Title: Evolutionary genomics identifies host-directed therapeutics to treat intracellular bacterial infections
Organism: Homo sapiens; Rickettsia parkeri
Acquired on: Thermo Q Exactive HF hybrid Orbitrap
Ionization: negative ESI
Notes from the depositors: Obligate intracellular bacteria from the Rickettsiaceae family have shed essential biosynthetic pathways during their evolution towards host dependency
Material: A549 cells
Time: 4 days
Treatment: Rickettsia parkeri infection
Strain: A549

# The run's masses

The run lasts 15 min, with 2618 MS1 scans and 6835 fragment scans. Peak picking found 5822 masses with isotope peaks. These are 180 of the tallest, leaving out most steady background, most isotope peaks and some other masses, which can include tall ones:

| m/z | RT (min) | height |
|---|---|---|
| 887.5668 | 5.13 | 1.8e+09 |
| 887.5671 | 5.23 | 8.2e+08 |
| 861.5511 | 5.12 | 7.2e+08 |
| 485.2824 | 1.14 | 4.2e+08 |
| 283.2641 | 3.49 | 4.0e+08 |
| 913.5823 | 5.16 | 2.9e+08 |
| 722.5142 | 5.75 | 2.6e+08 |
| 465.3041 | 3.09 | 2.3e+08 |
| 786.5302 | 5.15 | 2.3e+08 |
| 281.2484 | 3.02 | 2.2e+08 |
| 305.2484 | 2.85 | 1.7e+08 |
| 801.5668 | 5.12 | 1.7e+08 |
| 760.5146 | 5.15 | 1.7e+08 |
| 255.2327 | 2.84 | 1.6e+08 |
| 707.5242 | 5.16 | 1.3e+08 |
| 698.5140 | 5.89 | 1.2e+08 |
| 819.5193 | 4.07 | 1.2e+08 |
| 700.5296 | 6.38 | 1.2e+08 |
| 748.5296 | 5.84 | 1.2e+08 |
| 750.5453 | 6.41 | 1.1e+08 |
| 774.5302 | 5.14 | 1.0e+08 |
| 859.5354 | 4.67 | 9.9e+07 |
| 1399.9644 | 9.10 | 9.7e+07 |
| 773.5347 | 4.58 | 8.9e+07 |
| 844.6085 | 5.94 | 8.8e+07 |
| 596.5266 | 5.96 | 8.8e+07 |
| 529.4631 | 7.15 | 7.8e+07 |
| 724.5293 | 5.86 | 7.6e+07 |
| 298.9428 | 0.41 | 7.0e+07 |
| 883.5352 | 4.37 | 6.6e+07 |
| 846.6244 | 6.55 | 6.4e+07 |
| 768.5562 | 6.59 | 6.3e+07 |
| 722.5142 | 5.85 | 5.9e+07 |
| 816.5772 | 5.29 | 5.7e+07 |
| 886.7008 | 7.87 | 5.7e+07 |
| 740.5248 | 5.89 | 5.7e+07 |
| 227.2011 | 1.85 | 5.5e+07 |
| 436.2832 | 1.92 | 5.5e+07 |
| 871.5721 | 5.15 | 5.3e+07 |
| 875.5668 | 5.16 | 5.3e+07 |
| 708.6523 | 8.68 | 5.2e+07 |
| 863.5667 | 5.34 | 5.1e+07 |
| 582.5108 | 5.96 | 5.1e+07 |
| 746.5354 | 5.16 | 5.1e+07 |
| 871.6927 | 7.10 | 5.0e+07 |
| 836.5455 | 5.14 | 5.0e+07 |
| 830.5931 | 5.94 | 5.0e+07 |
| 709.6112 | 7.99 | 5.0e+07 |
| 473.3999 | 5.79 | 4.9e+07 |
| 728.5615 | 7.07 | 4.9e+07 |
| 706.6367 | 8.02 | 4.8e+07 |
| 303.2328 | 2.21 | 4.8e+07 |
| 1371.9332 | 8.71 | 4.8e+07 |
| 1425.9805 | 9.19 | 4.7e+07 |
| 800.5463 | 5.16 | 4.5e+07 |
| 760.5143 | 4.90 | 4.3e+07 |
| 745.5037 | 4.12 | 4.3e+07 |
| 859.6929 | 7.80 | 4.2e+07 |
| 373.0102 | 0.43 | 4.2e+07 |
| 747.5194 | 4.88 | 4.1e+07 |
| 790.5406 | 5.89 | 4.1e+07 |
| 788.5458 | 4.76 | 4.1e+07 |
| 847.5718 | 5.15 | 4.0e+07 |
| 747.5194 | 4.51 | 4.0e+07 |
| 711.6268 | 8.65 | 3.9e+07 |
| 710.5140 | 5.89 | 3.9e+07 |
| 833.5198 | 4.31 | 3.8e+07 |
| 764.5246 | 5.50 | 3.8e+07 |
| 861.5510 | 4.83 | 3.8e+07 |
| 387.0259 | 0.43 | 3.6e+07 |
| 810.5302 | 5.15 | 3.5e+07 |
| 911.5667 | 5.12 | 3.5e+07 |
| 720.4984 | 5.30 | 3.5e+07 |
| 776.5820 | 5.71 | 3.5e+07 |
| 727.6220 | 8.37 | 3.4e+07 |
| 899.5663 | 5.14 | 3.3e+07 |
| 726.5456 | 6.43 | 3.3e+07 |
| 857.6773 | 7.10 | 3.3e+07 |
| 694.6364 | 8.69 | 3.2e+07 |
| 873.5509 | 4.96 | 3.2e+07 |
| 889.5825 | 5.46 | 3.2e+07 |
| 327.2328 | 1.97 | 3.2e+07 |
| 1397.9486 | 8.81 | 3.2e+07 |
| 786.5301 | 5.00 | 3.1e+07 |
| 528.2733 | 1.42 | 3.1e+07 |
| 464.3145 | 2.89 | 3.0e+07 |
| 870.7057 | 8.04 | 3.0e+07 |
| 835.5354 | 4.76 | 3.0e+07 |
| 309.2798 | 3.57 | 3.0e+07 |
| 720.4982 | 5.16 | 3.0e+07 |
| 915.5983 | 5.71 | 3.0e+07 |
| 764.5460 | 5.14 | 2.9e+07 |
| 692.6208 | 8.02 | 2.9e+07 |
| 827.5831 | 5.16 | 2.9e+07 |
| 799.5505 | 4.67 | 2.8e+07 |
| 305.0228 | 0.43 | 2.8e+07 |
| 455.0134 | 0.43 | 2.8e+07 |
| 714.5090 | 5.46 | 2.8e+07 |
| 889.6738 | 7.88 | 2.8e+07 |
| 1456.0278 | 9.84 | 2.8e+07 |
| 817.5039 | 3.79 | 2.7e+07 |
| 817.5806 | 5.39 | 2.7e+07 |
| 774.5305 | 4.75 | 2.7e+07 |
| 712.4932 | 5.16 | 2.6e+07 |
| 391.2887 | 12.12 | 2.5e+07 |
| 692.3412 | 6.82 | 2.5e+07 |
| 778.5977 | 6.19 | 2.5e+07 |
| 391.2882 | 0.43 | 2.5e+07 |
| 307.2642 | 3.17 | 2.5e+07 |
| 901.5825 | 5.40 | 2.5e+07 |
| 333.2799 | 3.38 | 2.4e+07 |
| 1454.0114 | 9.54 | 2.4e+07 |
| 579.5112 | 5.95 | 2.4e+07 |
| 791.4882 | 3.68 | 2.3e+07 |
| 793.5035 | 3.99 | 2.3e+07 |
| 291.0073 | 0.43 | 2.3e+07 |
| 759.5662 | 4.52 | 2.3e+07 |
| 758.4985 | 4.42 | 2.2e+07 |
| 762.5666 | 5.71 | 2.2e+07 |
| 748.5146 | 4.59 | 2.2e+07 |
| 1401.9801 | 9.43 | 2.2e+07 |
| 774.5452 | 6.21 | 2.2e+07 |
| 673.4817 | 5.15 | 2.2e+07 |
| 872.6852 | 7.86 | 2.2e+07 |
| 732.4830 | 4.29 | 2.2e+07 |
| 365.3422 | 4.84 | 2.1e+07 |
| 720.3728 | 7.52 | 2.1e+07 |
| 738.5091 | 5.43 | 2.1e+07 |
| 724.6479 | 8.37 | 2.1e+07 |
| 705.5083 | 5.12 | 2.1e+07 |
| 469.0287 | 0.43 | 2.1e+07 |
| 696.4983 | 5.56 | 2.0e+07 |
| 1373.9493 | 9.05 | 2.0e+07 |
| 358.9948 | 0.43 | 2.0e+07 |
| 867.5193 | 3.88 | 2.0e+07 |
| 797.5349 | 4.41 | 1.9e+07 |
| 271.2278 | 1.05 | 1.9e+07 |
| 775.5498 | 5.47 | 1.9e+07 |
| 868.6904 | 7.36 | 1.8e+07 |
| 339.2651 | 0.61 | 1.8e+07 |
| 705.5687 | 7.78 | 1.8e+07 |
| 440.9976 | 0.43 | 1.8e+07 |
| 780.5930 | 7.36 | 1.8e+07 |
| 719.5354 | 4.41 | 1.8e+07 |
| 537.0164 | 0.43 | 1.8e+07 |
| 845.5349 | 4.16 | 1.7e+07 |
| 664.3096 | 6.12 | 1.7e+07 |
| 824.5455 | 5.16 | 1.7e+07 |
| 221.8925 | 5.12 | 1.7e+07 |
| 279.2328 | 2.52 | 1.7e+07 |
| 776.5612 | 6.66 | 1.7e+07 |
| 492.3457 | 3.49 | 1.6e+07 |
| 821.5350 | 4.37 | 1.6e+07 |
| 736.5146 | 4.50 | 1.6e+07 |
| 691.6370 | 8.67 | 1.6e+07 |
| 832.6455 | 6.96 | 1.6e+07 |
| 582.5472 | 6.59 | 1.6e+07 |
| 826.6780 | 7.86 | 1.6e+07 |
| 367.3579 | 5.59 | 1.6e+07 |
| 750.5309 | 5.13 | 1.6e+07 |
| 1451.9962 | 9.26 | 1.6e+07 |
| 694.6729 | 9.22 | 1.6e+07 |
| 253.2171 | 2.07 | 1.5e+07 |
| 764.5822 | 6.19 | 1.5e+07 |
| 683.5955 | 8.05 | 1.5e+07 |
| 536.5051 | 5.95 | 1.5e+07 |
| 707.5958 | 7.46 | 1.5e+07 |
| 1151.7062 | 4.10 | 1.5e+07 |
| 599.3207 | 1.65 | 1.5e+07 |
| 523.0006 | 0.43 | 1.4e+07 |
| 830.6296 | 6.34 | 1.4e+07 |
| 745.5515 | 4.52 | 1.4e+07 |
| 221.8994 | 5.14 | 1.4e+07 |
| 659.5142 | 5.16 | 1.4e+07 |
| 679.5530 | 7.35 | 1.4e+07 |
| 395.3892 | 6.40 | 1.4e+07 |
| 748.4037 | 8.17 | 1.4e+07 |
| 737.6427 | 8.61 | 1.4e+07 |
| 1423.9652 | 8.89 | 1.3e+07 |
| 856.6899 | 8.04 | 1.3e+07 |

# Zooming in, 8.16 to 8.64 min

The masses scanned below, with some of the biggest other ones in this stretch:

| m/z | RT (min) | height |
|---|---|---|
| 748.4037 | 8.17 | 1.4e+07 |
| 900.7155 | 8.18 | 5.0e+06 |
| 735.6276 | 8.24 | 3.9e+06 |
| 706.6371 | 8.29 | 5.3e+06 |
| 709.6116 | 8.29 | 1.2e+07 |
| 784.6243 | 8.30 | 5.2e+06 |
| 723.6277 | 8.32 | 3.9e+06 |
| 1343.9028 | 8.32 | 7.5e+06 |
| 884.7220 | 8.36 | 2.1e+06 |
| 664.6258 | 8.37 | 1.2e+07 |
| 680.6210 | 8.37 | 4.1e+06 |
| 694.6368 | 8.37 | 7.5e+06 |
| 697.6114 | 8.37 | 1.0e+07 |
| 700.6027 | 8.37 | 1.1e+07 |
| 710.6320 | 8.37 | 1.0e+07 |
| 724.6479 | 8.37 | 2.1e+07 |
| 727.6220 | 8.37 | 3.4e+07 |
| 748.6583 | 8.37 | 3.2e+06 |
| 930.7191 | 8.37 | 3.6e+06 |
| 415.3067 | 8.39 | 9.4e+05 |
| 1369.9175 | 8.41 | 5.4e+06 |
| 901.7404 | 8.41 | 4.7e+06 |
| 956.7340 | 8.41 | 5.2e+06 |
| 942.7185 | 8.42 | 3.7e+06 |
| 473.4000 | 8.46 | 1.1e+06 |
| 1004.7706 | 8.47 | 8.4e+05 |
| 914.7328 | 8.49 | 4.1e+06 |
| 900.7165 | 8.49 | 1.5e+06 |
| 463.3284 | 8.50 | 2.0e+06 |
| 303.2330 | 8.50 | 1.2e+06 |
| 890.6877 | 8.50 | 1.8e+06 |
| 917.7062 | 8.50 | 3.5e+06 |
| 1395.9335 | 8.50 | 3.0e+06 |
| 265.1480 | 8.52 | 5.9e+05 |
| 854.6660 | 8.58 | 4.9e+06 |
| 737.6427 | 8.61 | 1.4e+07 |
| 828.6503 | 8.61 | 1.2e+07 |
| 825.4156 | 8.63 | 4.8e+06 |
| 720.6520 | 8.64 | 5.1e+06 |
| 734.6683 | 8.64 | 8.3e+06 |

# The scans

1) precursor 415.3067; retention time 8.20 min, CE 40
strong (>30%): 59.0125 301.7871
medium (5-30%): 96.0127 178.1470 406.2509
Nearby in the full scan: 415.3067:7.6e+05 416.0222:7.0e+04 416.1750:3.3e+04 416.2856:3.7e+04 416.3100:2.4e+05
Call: Ion formula probably C23H43O6-. This scan alone may not settle the call.

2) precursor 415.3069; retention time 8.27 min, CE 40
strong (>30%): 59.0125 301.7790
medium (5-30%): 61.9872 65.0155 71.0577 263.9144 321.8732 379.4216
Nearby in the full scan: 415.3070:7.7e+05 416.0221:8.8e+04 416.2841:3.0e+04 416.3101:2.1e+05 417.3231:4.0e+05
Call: Ion formula probably C23H43O6-. This scan alone may not settle the call. Some main peaks are unassigned, so the spectrum may be mixed.

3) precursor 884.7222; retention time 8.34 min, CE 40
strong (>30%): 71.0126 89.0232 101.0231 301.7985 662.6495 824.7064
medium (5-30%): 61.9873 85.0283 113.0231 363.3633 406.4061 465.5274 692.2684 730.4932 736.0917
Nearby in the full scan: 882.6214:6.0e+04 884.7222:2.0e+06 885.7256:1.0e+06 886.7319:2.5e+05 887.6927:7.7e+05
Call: Ion formula probably C51H98NO10-.

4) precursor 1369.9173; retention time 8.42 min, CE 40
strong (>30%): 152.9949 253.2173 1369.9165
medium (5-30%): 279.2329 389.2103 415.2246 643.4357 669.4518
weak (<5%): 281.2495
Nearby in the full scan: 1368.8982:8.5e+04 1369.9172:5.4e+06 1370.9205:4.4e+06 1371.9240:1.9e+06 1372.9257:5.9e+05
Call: Likely formula C75H136O17P2 ([M-H]-, ion C75H135O17P2-). Class: Glycerophospholipids.
Peaks: 152.9949: C3H6O5P-; 253.2173: C16H29O2-; 279.2329: C18H31O2-; 389.2103: C19H34O6P-; 415.2246: C21H36O6P-; 1369.9165: C75H135O17P2- (precursor)

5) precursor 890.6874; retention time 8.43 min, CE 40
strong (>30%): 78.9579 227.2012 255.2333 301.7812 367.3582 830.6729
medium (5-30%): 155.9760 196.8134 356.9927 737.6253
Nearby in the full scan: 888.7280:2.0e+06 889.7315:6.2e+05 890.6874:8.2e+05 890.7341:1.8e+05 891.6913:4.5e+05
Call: Likely formula C48H96NO8P ([M+HCOO]-, ion C49H97NO10P-).

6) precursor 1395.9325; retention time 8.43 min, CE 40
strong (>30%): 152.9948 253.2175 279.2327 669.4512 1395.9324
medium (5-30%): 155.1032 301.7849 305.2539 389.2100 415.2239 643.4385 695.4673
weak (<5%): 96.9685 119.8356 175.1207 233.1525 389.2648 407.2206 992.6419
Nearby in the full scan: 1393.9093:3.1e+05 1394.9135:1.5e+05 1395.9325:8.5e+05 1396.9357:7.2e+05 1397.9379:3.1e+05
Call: Ion formula probably C77H137O17P2-.
Peaks: 96.9685: H2O4P-; 152.9948: C3H6O5P-; 253.2175: C16H29O2-; 279.2327: C18H31O2-; 389.2100: C19H34O6P-; 407.2206: C19H36O7P-; 415.2239: C21H36O6P-; 1395.9324: C77H137O17P2- (precursor)

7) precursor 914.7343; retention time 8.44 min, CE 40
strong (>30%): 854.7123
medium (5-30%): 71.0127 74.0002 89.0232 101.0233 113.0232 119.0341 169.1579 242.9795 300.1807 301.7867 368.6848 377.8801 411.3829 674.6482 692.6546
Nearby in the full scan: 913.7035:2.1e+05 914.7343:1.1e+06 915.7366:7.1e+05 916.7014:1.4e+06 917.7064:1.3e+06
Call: The ion is C52H100NO11-. This scan alone may not settle the call.

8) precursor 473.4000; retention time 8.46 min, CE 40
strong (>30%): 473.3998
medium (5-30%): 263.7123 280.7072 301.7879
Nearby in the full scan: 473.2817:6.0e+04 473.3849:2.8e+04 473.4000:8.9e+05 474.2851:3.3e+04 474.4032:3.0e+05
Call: Ion formula probably C31H53O3-. This scan alone may not settle the call.

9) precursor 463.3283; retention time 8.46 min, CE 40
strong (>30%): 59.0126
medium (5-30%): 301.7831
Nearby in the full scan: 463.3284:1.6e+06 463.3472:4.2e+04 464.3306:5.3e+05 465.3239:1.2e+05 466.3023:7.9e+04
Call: Ion formula probably C24H47O8-.

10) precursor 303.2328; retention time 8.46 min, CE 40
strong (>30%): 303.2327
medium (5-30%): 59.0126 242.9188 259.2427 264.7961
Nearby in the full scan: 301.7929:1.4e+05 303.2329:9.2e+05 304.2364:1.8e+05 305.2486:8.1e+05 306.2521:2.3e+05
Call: Ion formula probably C20H31O2-.

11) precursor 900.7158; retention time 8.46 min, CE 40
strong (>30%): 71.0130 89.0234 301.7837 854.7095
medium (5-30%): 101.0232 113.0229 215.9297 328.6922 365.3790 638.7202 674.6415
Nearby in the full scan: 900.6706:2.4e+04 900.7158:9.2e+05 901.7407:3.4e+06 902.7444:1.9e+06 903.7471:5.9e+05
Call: Appears at about the same time as scan 7, and the two masses fit one molecule, C50H97NO9, as [M+CH3COO]- there and [M+HCOO]- here. So this ion is probably C51H98NO11-.
Peaks: 71.0130: C3H3O2-; 89.0234: C3H5O3-; 365.3790: C25H49O-; 854.7095: C50H96NO9-

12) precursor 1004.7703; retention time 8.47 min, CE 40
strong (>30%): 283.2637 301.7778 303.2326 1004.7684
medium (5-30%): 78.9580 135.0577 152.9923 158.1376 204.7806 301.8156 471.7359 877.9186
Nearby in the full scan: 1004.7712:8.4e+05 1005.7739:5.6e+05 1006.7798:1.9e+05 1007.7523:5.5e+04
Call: Ion formula probably C59H107NO9P-.
Peaks: 78.9580: O3P-; 283.2637: C18H35O2-; 303.2326: C20H31O2-; 1004.7684: C59H107NO9P- (precursor)
Possible structures for C59H108NO9P [M-H]- (probability): CCC=CCC=CCC=CCC=CCCCCCCC(=O)OC(COC(=O)CCCCCCCCCCCCCCCCC)COP(=O)(O)OCCNC(=O)CCCCCCCCCCCCCCC (0.12); CCC=CCC=CCC=CCC=CCCCCCCC(=O)OCC(COP(=O)(O)OCCNC(=O)CCCCCCCCCCCCCCC)OC(=O)CCCCCCCCCCCCCCCCC (0.06); CCC=CCC=CCC=CCC=CCCCCCCC(=O)OCC(COP(=O)(O)OCCNC(=O)CCCCCCCCC)OC(=O)CCCCCCCCCCCCCCCCCCCCCCC (0.04); CCC=CCC=CCC=CCC=CCCCCCCC(=O)OCC(COP(=O)(O)OCCNC(=O)CCCCCCC)OC(=O)CCCCCCCCCCCCCCCCCCCCCCCCC (0.03); none of these (0.75)

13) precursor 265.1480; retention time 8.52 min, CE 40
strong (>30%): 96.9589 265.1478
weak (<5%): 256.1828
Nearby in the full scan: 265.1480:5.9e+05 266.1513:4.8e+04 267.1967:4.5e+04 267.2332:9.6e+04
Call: Ion formula probably C12H25O4S-.

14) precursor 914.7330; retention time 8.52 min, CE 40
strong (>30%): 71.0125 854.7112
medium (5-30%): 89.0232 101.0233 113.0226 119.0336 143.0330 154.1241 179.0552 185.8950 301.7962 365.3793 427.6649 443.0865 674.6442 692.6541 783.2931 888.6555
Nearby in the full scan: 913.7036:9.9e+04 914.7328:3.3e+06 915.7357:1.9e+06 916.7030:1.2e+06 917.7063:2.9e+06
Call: The ion is C52H100NO11-.

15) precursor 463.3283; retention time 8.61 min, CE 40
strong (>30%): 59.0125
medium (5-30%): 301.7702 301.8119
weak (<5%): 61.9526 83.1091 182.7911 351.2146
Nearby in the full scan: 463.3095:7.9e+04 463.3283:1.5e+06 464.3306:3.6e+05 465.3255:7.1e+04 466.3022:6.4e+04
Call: Ion formula probably C24H47O8-. This scan alone may not settle the call.

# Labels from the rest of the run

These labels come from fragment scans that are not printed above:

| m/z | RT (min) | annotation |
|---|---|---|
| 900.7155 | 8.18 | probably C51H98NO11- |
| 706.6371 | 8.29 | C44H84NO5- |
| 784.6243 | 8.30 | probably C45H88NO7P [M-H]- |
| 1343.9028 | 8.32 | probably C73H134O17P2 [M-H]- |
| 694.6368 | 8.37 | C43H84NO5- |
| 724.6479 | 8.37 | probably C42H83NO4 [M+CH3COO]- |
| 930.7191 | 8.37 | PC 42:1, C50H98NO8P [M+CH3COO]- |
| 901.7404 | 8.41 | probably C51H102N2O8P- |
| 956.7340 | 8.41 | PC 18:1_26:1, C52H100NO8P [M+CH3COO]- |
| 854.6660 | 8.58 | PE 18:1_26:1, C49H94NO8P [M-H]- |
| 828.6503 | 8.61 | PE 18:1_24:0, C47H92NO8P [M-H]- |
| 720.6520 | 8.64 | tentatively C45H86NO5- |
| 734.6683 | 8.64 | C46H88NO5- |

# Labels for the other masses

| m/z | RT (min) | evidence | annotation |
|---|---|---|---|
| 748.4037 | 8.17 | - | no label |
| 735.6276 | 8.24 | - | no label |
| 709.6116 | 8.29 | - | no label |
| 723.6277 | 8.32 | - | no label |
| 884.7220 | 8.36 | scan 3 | tentatively C51H98NO10- |
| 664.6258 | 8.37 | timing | probably [M-H]- of the molecule that gives 724.6479 (C42H83NO4) |
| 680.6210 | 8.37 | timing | probably [M+HCOO]- of the molecule that gives 694.6368 (C41H81NO3) |
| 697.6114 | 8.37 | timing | probably [M+NO3]- of the molecule that gives 694.6368 (C41H81NO3) |
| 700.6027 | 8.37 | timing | probably [M+Cl]- of the molecule that gives 724.6479 (C42H83NO4) |
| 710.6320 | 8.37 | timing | probably [M+HCOO]- of the molecule that gives 724.6479 (C42H83NO4) |
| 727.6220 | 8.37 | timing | probably [M+NO3]- of the molecule that gives 724.6479 (C42H83NO4) |
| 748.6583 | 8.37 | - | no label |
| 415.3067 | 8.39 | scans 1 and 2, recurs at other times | tentatively C23H43O6- (perhaps background, or a peak's tail) |
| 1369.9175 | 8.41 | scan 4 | probably C75H136O17P2 [M-H]- |
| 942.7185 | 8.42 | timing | probably [M+HCOO]- of the molecule that gives 956.7340 (PC 18:1_26:1) |
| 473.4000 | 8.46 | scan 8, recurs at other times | tentatively C31H53O3- (perhaps background, or a peak's tail) |
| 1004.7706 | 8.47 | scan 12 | tentatively C59H107NO9P- |
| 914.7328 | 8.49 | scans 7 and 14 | probably C52H100NO11-, which with 900.7165 and 917.7062 fits [M+CH3COO]- of C50H97NO9 |
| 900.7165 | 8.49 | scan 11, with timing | probably [M+HCOO]- of the molecule that gives 914.7328 (C50H97NO9) |
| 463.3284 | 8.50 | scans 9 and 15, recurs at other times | tentatively C24H47O8- (perhaps background, or a peak's tail) |
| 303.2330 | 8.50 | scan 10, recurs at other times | tentatively C20H31O2- (perhaps background, or a peak's tail) |
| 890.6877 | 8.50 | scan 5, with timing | probably C48H96NO8P [M+HCOO]-, though it may just be [M+Cl]- of the molecule that gives 914.7328 (C50H97NO9) |
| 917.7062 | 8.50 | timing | probably [M+NO3]- of the molecule that gives 914.7328 (C50H97NO9) |
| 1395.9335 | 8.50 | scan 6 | tentatively C77H137O17P2- |
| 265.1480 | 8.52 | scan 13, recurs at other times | tentatively C12H25O4S- (perhaps background, or a peak's tail) |
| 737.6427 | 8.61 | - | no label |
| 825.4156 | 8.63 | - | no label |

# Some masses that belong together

- At 8.37 min, 5 masses probably come from one molecule, C42H83NO4: 724.6479 [M+CH3COO]-, 664.6258 [M-H]-, 710.6320 [M+HCOO]-, 700.6027 [M+Cl]- and 727.6220 [M+NO3]-.
- At 8.37 min, 3 masses probably come from one molecule, C41H81NO3: 694.6368 [M+CH3COO]-, 680.6210 [M+HCOO]- and 697.6114 [M+NO3]-.
- At 8.41 min, 2 masses probably come from one molecule, PC 18:1_26:1 (C52H100NO8P): 956.7340 [M+CH3COO]- and 942.7185 [M+HCOO]-.
- At 8.49 min, 3 masses probably come from one molecule, C50H97NO9: 914.7328 [M+CH3COO]-, 900.7165 [M+HCOO]- and 917.7062 [M+NO3]-.